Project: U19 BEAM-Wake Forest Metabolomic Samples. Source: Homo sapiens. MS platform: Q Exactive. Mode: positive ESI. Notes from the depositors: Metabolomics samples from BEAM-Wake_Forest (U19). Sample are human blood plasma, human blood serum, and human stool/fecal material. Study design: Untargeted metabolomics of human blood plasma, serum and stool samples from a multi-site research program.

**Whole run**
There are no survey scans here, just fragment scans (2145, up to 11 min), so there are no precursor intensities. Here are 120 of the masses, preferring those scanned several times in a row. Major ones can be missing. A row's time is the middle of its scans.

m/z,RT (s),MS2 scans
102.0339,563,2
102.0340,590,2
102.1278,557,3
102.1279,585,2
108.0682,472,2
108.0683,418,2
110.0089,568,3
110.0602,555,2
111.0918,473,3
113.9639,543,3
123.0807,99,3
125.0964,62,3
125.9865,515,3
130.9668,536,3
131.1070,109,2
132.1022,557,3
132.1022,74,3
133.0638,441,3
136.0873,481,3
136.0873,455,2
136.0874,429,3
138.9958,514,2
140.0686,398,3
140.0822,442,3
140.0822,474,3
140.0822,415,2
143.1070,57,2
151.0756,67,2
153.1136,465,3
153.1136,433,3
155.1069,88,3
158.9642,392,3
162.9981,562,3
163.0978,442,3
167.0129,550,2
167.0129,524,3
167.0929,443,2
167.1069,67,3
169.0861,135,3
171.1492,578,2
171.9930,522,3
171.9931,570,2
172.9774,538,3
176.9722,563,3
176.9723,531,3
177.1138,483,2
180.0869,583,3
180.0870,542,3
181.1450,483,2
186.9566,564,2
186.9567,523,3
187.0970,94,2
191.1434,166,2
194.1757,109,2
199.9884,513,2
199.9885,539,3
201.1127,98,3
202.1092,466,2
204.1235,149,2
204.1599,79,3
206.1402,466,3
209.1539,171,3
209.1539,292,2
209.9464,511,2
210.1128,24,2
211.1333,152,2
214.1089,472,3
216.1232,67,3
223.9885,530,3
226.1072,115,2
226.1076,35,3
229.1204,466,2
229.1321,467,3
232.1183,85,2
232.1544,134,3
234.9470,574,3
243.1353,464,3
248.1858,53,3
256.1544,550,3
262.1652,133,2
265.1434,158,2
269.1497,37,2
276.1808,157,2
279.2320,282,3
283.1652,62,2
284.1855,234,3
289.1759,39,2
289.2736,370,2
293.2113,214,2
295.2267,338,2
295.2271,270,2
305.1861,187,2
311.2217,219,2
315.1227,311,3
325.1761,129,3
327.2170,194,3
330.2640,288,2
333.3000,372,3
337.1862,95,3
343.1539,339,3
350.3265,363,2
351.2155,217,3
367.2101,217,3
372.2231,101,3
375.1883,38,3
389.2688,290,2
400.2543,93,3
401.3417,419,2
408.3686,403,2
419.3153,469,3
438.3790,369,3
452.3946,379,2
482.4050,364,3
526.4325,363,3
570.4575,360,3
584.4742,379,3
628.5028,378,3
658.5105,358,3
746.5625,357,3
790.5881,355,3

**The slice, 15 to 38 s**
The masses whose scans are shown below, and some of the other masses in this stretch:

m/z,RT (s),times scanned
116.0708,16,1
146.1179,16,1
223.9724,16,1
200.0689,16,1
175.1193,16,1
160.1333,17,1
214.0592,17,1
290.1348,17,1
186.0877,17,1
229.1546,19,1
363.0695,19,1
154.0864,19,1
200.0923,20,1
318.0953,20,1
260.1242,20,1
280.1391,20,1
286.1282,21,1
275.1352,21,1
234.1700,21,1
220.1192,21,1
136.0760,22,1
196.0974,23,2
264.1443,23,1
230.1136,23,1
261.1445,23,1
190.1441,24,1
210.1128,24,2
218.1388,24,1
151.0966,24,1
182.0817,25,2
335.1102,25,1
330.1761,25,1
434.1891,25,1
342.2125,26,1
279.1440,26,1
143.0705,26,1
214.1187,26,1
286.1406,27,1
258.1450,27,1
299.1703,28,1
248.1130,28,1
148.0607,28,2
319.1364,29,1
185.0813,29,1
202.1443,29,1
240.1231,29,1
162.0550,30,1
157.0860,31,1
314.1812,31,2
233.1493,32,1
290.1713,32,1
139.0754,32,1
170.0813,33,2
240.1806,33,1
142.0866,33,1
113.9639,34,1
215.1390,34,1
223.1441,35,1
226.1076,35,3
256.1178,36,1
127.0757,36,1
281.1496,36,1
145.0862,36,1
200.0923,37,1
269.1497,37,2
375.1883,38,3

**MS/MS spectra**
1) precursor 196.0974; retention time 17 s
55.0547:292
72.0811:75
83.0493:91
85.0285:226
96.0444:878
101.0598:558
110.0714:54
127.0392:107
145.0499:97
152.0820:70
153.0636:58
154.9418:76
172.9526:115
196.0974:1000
Formula candidates: C10H14NO3+ 0.75. If right, neutral C10H13NO3, [M+H]+. Assuming C10H14NO3+: assigned ions: 127.0392 C6H7O3+, 101.0598 C5H9O2+, 96.0444 C5H6NO+, 85.0285 C4H5O2+, 83.0493 C5H7O+, 72.0811 C4H10N+, 55.0547 C4H7+. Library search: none.

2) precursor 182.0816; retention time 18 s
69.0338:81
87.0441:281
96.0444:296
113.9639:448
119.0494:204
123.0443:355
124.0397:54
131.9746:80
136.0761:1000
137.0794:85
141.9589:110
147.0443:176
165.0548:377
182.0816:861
[M+H]+ of C9H11NO3; best candidate, uncertain: Tyrosine, NC(Cc1ccc(O)cc1)C(=O)O. Confidence 0.68.
Annotated peaks: 182.0816: precursor | 165.0548: C9H9O3+ loss of NH3 | 147.0443: C9H7O2+ loss of H2O + NH3 | 136.0761: C8H10NO+ loss of CH2O2 | 124.0397: C6H6NO2+ loss of C3H6O | 123.0443: C7H7O2+ loss of C2H5NO | 119.0494: C8H7O+ loss of CH5NO2 | 96.0444: C5H6NO+ loss of C4H6O2 | 87.0441: C4H7O2+ loss of C5H5NO | 69.0338: C4H5O+
Possible structures for C9H11NO3 [M+H]+ (probability): Tyrosine, NC(Cc1ccc(O)cc1)C(=O)O 0.68 | none of these 0.32

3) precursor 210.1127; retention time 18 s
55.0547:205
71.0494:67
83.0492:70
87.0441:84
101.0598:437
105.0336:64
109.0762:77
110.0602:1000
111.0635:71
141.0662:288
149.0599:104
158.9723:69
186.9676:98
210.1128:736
Likely formula C11H15NO3 ([M+H]+, ion C11H16NO3+). Confidence 0.78.
Annotated peaks: 210.1128: precursor | 149.0599: C9H9O2+ loss of C2H7NO | 110.0602: C6H8NO+ | 105.0336: C7H5O+ | 101.0598: C5H9O2+ | 87.0441: C4H7O2+ | 83.0492: C5H7O+ | 71.0494: C4H7O+ | 55.0547: C4H7+

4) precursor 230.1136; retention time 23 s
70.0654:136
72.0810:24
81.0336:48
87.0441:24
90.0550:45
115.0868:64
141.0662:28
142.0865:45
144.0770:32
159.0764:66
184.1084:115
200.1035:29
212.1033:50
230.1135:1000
Likely formula C9H15N3O4 ([M+H]+, ion C9H16N3O4+). Confidence 0.73.
Annotated peaks: 230.1135: precursor | 212.1033: C9H14N3O3+ loss of H2O | 200.1035: C8H14N3O3+ loss of CH2O | 184.1084: C8H14N3O2+ loss of CH2O2 | 159.0764: C6H11N2O3+ loss of C3H5NO | 144.0770: C5H10N3O2+ loss of C4H6O2 | 142.0865: C7H12NO2+ loss of C2H4N2O2 | 141.0662: C6H9N2O2+ loss of C3H7NO2 | 115.0868: C5H11N2O+ | 90.0550: C3H8NO2+ | 87.0441: C4H7O2+ | 81.0336: C5H5O+ | 72.0810: C4H10N+ | 70.0654: C4H8N+

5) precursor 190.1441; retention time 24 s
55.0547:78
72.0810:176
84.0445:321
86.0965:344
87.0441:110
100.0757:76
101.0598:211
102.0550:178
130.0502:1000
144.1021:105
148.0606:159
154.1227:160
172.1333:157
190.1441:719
Likely formula C9H19NO3 ([M+H]+, ion C9H20NO3+). Confidence 0.90.
Annotated peaks: 190.1441: precursor | 172.1333: C9H18NO2+ loss of H2O | 154.1227: C9H16NO+ loss of 2 H2O | 144.1021: C7H14NO2+ loss of C2H6O | 102.0550: C4H8NO2+ loss of C5H12O | 101.0598: C5H9O2+ loss of C4H11NO | 100.0757: C5H10NO+ loss of C4H10O2 | 87.0441: C4H7O2+ | 86.0965: C5H12N+ | 84.0445: C4H6NO+ | 72.0810: C4H10N+ | 55.0547: C4H7+
Possible structures for C9H19NO3 [M+H]+ (probability): CC(O)C(C)NCCCCC(=O)O (in silico) 0.08 | 5-(4-hydroxybutylamino)pentanoic acid, O=C(O)CCCCNCCCCO 0.07 | none of these 0.85

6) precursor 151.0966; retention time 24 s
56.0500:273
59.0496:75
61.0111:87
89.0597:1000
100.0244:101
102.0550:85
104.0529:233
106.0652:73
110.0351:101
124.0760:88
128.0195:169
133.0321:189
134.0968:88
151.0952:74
Composition C6H15O4+; not identified further. A better scan would help confirm this.

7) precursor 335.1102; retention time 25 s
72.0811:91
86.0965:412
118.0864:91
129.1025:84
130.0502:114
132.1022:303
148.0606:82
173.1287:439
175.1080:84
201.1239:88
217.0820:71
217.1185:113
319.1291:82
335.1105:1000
Low-mass fragments fit 173.1287 C8H17N2O2+, 148.0606 C5H10NO4+, 132.1022 C6H14NO2+, 130.0502 C5H8NO3+, 129.1025 C6H13N2O+, 118.0864 C5H12NO2+, 86.0965 C5H12N+, 72.0811 C4H10N+. No formula scored well. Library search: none.

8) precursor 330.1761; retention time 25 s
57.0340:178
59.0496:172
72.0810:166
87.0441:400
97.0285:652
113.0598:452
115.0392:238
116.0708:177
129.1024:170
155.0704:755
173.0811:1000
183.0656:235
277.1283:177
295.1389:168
Likely formula C12H24O9 ([M+NH4]+, ion C12H28NO9+). Confidence 0.94.
Annotated peaks: 295.1389: C12H23O8+ loss of H2O + NH3 | 277.1283: C12H21O7+ loss of 2 H2O + NH3 | 183.0656: C9H11O4+ | 173.0811: C8H13O4+ | 155.0704: C8H11O3+ | 115.0392: C5H7O3+ | 113.0598: C6H9O2+ | 97.0285: C5H5O2+ | 87.0441: C4H7O2+ | 59.0496: C3H7O+ | 57.0340: C3H5O+

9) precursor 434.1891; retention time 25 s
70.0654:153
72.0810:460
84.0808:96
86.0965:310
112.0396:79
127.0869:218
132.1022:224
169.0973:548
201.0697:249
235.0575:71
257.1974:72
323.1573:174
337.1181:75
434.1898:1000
Likely formula C17H31N5O4S2 ([M+H]+, ion C17H32N5O4S2+). A better scan would help confirm this. Confidence 0.81.
Annotated peaks: 434.1898: precursor | 323.1573: C12H27N4O2S2+ | 257.1974: C12H25N4O2+ | 169.0973: C8H13N2O2+ | 132.1022: C6H14NO2+ | 127.0869: C6H11N2O+ | 112.0396: C5H6NO2+ | 86.0965: C5H12N+ | 84.0808: C5H10N+ | 72.0810: C4H10N+ | 70.0654: C4H8N+

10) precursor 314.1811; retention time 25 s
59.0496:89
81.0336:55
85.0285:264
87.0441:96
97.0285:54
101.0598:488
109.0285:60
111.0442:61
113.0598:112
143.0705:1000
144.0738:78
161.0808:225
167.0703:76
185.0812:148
Likely formula C12H24O8 ([M+NH4]+, ion C12H28NO8+). Confidence 0.81.
Annotated peaks: 185.0812: C9H13O4+ | 167.0703: C9H11O3+ | 161.0808: C7H13O4+ | 143.0705: C7H11O3+ | 113.0598: C6H9O2+ | 111.0442: C6H7O2+ | 109.0285: C6H5O2+ | 101.0598: C5H9O2+ | 97.0285: C5H5O2+ | 87.0441: C4H7O2+ | 85.0285: C4H5O2+ | 81.0336: C5H5O+ | 59.0496: C3H7O+

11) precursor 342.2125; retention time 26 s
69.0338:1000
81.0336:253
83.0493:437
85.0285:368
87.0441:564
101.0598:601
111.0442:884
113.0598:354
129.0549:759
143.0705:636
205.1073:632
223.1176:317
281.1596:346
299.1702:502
Formula candidates: C14H32NO8+ 0.84. Assuming C14H32NO8+: assigned ions: 299.1702 C12H27O8+, 281.1596 C12H25O7+, 223.1176 C9H19O6+, 143.0705 C7H11O3+, 129.0549 C6H9O3+, 113.0598 C6H9O2+, 111.0442 C6H7O2+, 101.0598 C5H9O2+, 87.0441 C4H7O2+, 85.0285 C4H5O2+, 83.0493 C5H7O+, 81.0336 C5H5O+, 69.0338 C4H5O+. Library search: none.

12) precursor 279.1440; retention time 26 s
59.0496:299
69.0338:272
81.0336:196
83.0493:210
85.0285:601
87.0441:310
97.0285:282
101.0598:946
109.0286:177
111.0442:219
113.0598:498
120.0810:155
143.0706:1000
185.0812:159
Elutes with scan 10, and the two masses fit one molecule, C12H24O8, as [M+NH4]+ there and [M+H-H2O]+ here. The ion is then C12H23O7+.
Annotated peaks: 185.0812: C9H13O4+ | 143.0706: C7H11O3+ | 113.0598: C6H9O2+ | 111.0442: C6H7O2+ | 109.0286: C6H5O2+ | 101.0598: C5H9O2+ | 97.0285: C5H5O2+ | 87.0441: C4H7O2+ | 85.0285: C4H5O2+ | 83.0493: C5H7O+ | 81.0336: C5H5O+ | 69.0338: C4H5O+ | 59.0496: C3H7O+

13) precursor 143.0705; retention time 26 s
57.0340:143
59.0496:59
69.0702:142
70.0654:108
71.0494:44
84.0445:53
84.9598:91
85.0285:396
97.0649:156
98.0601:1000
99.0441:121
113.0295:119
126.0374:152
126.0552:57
Neutral losses: CH2O2 to 97.0649, C2H2O3 to 69.0702. Low-mass fragments fit 99.0441 C5H7O2+, 98.0601 C5H8NO+, 97.0649 C6H9O+, 85.0285 C4H5O2+, 84.0445 C4H6NO+, 70.0654 C4H8N+, 69.0702 C5H9+, 59.0496 C3H7O+, 57.0340 C3H5O+. No formula scored well. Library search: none.

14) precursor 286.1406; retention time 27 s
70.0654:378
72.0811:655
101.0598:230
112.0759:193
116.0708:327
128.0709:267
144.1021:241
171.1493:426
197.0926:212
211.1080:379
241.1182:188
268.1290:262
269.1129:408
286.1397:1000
Best ion formula, uncertain: C12H20N3O5+. Confidence 0.76.
Annotated peaks: 286.1397: precursor | 269.1129: C12H17N2O5+ loss of NH3 | 268.1290: C12H18N3O4+ loss of H2O | 241.1182: C11H17N2O4+ loss of CH3NO | 211.1080: C10H15N2O3+ loss of C2H5NO2 | 197.0926: C9H13N2O3+ loss of C3H7NO2 | 171.1493: C9H19N2O+ | 144.1021: C7H14NO2+ | 128.0709: C6H10NO2+ | 116.0708: C5H10NO2+ | 112.0759: C6H10NO+ | 101.0598: C5H9O2+ | 72.0811: C4H10N+ | 70.0654: C4H8N+

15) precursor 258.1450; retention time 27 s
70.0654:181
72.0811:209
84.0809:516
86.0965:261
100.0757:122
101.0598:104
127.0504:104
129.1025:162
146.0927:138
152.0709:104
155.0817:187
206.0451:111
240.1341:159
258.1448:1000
Likely formula C11H19N3O4 ([M+H]+, ion C11H20N3O4+). Confidence 0.87.
Annotated peaks: 258.1448: precursor | 240.1341: C11H18N3O3+ loss of H2O | 155.0817: C7H11N2O2+ | 152.0709: C8H10NO2+ | 146.0927: C5H12N3O2+ | 129.1025: C6H13N2O+ | 127.0504: C5H7N2O2+ | 101.0598: C5H9O2+ | 100.0757: C5H10NO+ | 86.0965: C5H12N+ | 84.0809: C5H10N+ | 72.0811: C4H10N+ | 70.0654: C4H8N+

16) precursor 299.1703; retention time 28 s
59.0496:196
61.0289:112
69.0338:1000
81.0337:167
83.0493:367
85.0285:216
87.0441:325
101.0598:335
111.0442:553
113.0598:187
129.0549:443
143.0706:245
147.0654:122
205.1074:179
Best ion formula, uncertain: C12H27O8+. Confidence 0.78.
Annotated peaks: 205.1074: C9H17O5+ | 147.0654: C6H11O4+ | 143.0706: C7H11O3+ | 129.0549: C6H9O3+ | 113.0598: C6H9O2+ | 111.0442: C6H7O2+ | 101.0598: C5H9O2+ | 87.0441: C4H7O2+ | 85.0285: C4H5O2+ | 83.0493: C5H7O+ | 81.0337: C5H5O+ | 69.0338: C4H5O+ | 61.0289: C2H5O2+ | 59.0496: C3H7O+

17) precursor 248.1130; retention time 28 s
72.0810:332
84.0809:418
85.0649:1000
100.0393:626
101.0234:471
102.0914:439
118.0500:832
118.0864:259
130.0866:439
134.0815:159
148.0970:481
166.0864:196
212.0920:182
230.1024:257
Likely formula C10H17NO6 ([M+H]+, ion C10H18NO6+). Confidence 1.00.
Annotated peaks: 230.1024: C10H16NO5+ loss of H2O | 212.0920: C10H14NO4+ loss of 2 H2O | 166.0864: C9H12NO2+ | 148.0970: C6H14NO3+ | 134.0815: C5H12NO3+ | 130.0866: C6H12NO2+ | 118.0864: C5H12NO2+ | 118.0500: C4H8NO3+ | 102.0914: C5H12NO+ | 101.0234: C4H5O3+ | 100.0393: C4H6NO2+ | 85.0649: C5H9O+ | 84.0809: C5H10N+ | 72.0810: C4H10N+

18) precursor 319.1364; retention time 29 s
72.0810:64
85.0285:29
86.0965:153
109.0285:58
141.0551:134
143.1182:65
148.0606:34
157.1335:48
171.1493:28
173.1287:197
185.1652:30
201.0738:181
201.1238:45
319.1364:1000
Appears at about the same time as scan 10, and the two masses fit one molecule, C12H24O8, as [M+NH4]+ there and [M+Na]+ here. From this scan alone: Low-mass fragments fit 173.1287 C8H17N2O2+, 171.1493 C9H19N2O+, 157.1335 C8H17N2O+, 148.0606 C5H10NO4+, 143.1182 C7H15N2O+, 141.0551 C7H9O3+, 109.0285 C6H5O2+, 86.0965 C5H12N+, 85.0285 C4H5O2+, 72.0810 C4H10N+. No formula scored well. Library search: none.

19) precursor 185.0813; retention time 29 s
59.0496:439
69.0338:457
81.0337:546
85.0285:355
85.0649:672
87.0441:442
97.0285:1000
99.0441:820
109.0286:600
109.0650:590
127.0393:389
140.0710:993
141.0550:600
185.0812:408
Low-mass fragments fit 141.0550 C7H9O3+, 140.0710 C7H10NO2+, 127.0393 C6H7O3+, 109.0650 C7H9O+, 109.0286 C6H5O2+, 99.0441 C5H7O2+, 97.0285 C5H5O2+, 87.0441 C4H7O2+, 85.0649 C5H9O+, 85.0285 C4H5O2+, 81.0337 C5H5O+, 69.0338 C4H5O+, 59.0496 C3H7O+. No formula scored well. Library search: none.

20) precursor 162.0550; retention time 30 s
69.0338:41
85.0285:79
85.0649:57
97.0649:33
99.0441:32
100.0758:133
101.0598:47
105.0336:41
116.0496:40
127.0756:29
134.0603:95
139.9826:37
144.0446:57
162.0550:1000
Composition C9H8NO2+; not identified further.

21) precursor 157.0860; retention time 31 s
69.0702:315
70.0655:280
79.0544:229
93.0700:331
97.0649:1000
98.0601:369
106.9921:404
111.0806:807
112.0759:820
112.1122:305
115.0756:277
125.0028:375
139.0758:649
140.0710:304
Neutral losses: H2O to 139.0758, CH2O2 to 111.0806, C2H4O2 to 97.0649, CH2O2 + H2O to 93.0700. Low-mass fragments fit 139.0758 C8H11O2+, 115.0756 C6H11O2+, 112.0759 C6H10NO+, 111.0806 C7H11O+, 98.0601 C5H8NO+, 97.0649 C6H9O+, 93.0700 C7H9+, 79.0544 C6H7+, 69.0702 C5H9+. No formula scored well. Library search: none.

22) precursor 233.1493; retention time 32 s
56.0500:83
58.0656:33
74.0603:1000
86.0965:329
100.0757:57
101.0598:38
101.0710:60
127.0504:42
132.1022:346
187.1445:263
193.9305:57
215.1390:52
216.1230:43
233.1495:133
Likely formula C10H20N2O4 ([M+H]+, ion C10H21N2O4+). Confidence 0.96.
Annotated peaks: 233.1495: precursor | 216.1230: C10H18NO4+ loss of NH3 | 215.1390: C10H19N2O3+ loss of H2O | 187.1445: C9H19N2O2+ loss of CH2O2 | 132.1022: C6H14NO2+ | 127.0504: C5H7N2O2+ | 101.0710: C4H9N2O+ | 100.0757: C5H10NO+ | 86.0965: C5H12N+ | 74.0603: C3H8NO+ | 56.0500: C3H6N+

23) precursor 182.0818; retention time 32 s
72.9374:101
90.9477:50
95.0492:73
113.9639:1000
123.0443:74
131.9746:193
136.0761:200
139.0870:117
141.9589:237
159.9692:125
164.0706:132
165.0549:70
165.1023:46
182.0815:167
Composition C9H12NO3+; not identified further. Much of the strong signal is not assigned to this ion.

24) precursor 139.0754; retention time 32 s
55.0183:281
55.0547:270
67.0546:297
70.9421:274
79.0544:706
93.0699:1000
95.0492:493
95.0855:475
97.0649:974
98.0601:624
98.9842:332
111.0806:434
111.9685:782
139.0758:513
Neutral losses: C2H2O to 97.0649, CO2 to 95.0855, CH2O2 to 93.0699, C2H4O2 to 79.0544. Low-mass fragments fit 111.0806 C7H11O+, 98.0601 C5H8NO+, 97.0649 C6H9O+, 95.0855 C7H11+, 95.0492 C6H7O+, 93.0699 C7H9+, 79.0544 C6H7+, 67.0546 C5H7+, 55.0547 C4H7+, 55.0183 C3H3O+. No formula scored well. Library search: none.

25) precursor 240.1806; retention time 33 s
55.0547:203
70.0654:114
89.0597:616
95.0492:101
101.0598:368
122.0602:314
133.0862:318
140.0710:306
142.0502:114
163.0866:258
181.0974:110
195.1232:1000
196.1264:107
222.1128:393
Best ion formula, uncertain: C10H26NO5+. Confidence 0.60.
Annotated peaks: 195.1232: C8H19O5+ loss of C2H7N | 101.0598: C5H9O2+ | 95.0492: C6H7O+ | 89.0597: C4H9O2+ | 55.0547: C4H7+
Possible structures for C10H22O5 [M+NH4]+ (probability): 3,6,9,12-Tetraoxatetradecan-1-ol, CCOCCOCCOCCOCCO 0.11 | none of these 0.89

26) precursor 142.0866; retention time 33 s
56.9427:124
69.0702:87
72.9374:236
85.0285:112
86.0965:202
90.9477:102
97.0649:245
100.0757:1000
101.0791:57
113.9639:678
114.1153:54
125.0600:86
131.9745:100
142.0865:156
Likely formula C7H11NO2 ([M+H]+, ion C7H12NO2+). Confidence 0.74.
Annotated peaks: 142.0865: precursor | 125.0600: C7H9O2+ loss of NH3 | 100.0757: C5H10NO+ loss of C2H2O | 97.0649: C6H9O+ loss of CH3NO | 86.0965: C5H12N+ loss of C2O2 | 85.0285: C4H5O2+ loss of C3H7N | 69.0702: C5H9+ loss of C2H3NO2

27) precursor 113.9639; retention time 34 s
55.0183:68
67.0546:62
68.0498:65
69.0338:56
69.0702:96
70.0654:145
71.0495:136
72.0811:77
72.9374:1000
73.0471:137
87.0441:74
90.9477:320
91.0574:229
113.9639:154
Likely iron adduct ion: FeC2H4NO+. Confidence 0.97.

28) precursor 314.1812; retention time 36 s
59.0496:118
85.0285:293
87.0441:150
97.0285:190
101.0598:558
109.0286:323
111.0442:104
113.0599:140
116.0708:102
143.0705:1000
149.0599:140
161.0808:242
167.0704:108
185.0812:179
Likely formula C12H24O8 ([M+NH4]+, ion C12H28NO8+). Confidence 0.80.
Annotated peaks: 185.0812: C9H13O4+ | 167.0704: C9H11O3+ | 161.0808: C7H13O4+ | 149.0599: C9H9O2+ | 143.0705: C7H11O3+ | 113.0599: C6H9O2+ | 111.0442: C6H7O2+ | 109.0286: C6H5O2+ | 101.0598: C5H9O2+ | 97.0285: C5H5O2+ | 87.0441: C4H7O2+ | 85.0285: C4H5O2+ | 59.0496: C3H7O+

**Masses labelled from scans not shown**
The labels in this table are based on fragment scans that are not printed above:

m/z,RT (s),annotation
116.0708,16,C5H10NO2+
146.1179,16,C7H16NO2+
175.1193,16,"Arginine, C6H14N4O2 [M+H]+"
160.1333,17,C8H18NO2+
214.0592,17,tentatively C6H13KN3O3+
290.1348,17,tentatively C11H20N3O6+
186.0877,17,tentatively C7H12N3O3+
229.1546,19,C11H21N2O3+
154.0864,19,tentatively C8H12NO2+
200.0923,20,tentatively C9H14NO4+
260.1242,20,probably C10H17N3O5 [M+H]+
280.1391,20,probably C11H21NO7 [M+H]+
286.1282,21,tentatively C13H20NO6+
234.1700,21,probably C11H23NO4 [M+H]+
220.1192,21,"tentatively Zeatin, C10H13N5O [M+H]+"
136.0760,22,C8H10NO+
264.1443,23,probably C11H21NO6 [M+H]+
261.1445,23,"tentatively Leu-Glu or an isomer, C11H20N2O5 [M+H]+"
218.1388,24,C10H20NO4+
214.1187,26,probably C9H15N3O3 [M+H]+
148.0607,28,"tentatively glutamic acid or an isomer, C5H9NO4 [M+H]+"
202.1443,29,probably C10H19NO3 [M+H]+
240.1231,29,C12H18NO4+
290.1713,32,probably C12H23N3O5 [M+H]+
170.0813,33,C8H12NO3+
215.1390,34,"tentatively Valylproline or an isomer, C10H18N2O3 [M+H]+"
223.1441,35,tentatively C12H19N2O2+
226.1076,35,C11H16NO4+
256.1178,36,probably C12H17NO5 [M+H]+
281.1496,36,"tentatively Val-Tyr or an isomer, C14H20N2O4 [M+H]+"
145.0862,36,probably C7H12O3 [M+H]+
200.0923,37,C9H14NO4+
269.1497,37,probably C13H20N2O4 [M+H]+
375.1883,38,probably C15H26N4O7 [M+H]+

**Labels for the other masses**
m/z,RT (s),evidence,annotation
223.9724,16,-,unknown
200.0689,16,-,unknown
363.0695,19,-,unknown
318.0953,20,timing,probably [M+K]+ of the molecule that gives 280.1391 (C11H21NO7)
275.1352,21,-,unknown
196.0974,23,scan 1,unknown
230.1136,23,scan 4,probably C9H15N3O4 [M+H]+
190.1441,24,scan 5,probably C9H19NO3 [M+H]+
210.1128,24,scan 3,probably C11H15NO3 [M+H]+
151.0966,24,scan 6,probably C6H15O4+
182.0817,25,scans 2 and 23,"tentatively Tyrosine, C9H11NO3 [M+H]+"
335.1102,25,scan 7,unknown
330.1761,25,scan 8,probably C12H24O9 [M+NH4]+
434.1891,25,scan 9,probably C17H31N5O4S2 [M+H]+
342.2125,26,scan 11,unknown
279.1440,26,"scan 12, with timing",probably [M+H-H2O]+ of the molecule that gives 314.1812 (C12H24O8)
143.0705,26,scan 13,unknown
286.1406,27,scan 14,tentatively C12H20N3O5+
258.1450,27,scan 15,probably C11H19N3O4 [M+H]+
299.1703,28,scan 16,tentatively C12H27O8+
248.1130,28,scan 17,probably C10H17NO6 [M+H]+
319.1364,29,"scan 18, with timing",probably [M+Na]+ of the molecule that gives 314.1812 (C12H24O8)
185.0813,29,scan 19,unknown
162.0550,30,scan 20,probably C9H8NO2+
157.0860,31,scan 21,unknown
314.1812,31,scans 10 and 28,probably C12H24O8 [M+NH4]+
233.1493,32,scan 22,probably C10H20N2O4 [M+H]+
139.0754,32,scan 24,unknown
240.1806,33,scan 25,tentatively C10H26NO5+
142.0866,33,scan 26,probably C7H11NO2 [M+H]+
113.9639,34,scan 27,probably an iron adduct ion
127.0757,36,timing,probably [M+H-H2O]+ of the molecule that gives 145.0862 (C7H12O3)

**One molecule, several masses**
- At 20 s, 2 masses probably come from one molecule, C11H21NO7: 280.1391 [M+H]+ and 318.0953 [M+K]+.
- At 31 s, 3 masses probably come from one molecule, C12H24O8: 314.1812 [M+NH4]+, 319.1364 [M+Na]+ and 279.1440 [M+H-H2O]+.
- At 36 s, 2 masses probably come from one molecule, C7H12O3: 145.0862 [M+H]+ and 127.0757 [M+H-H2O]+.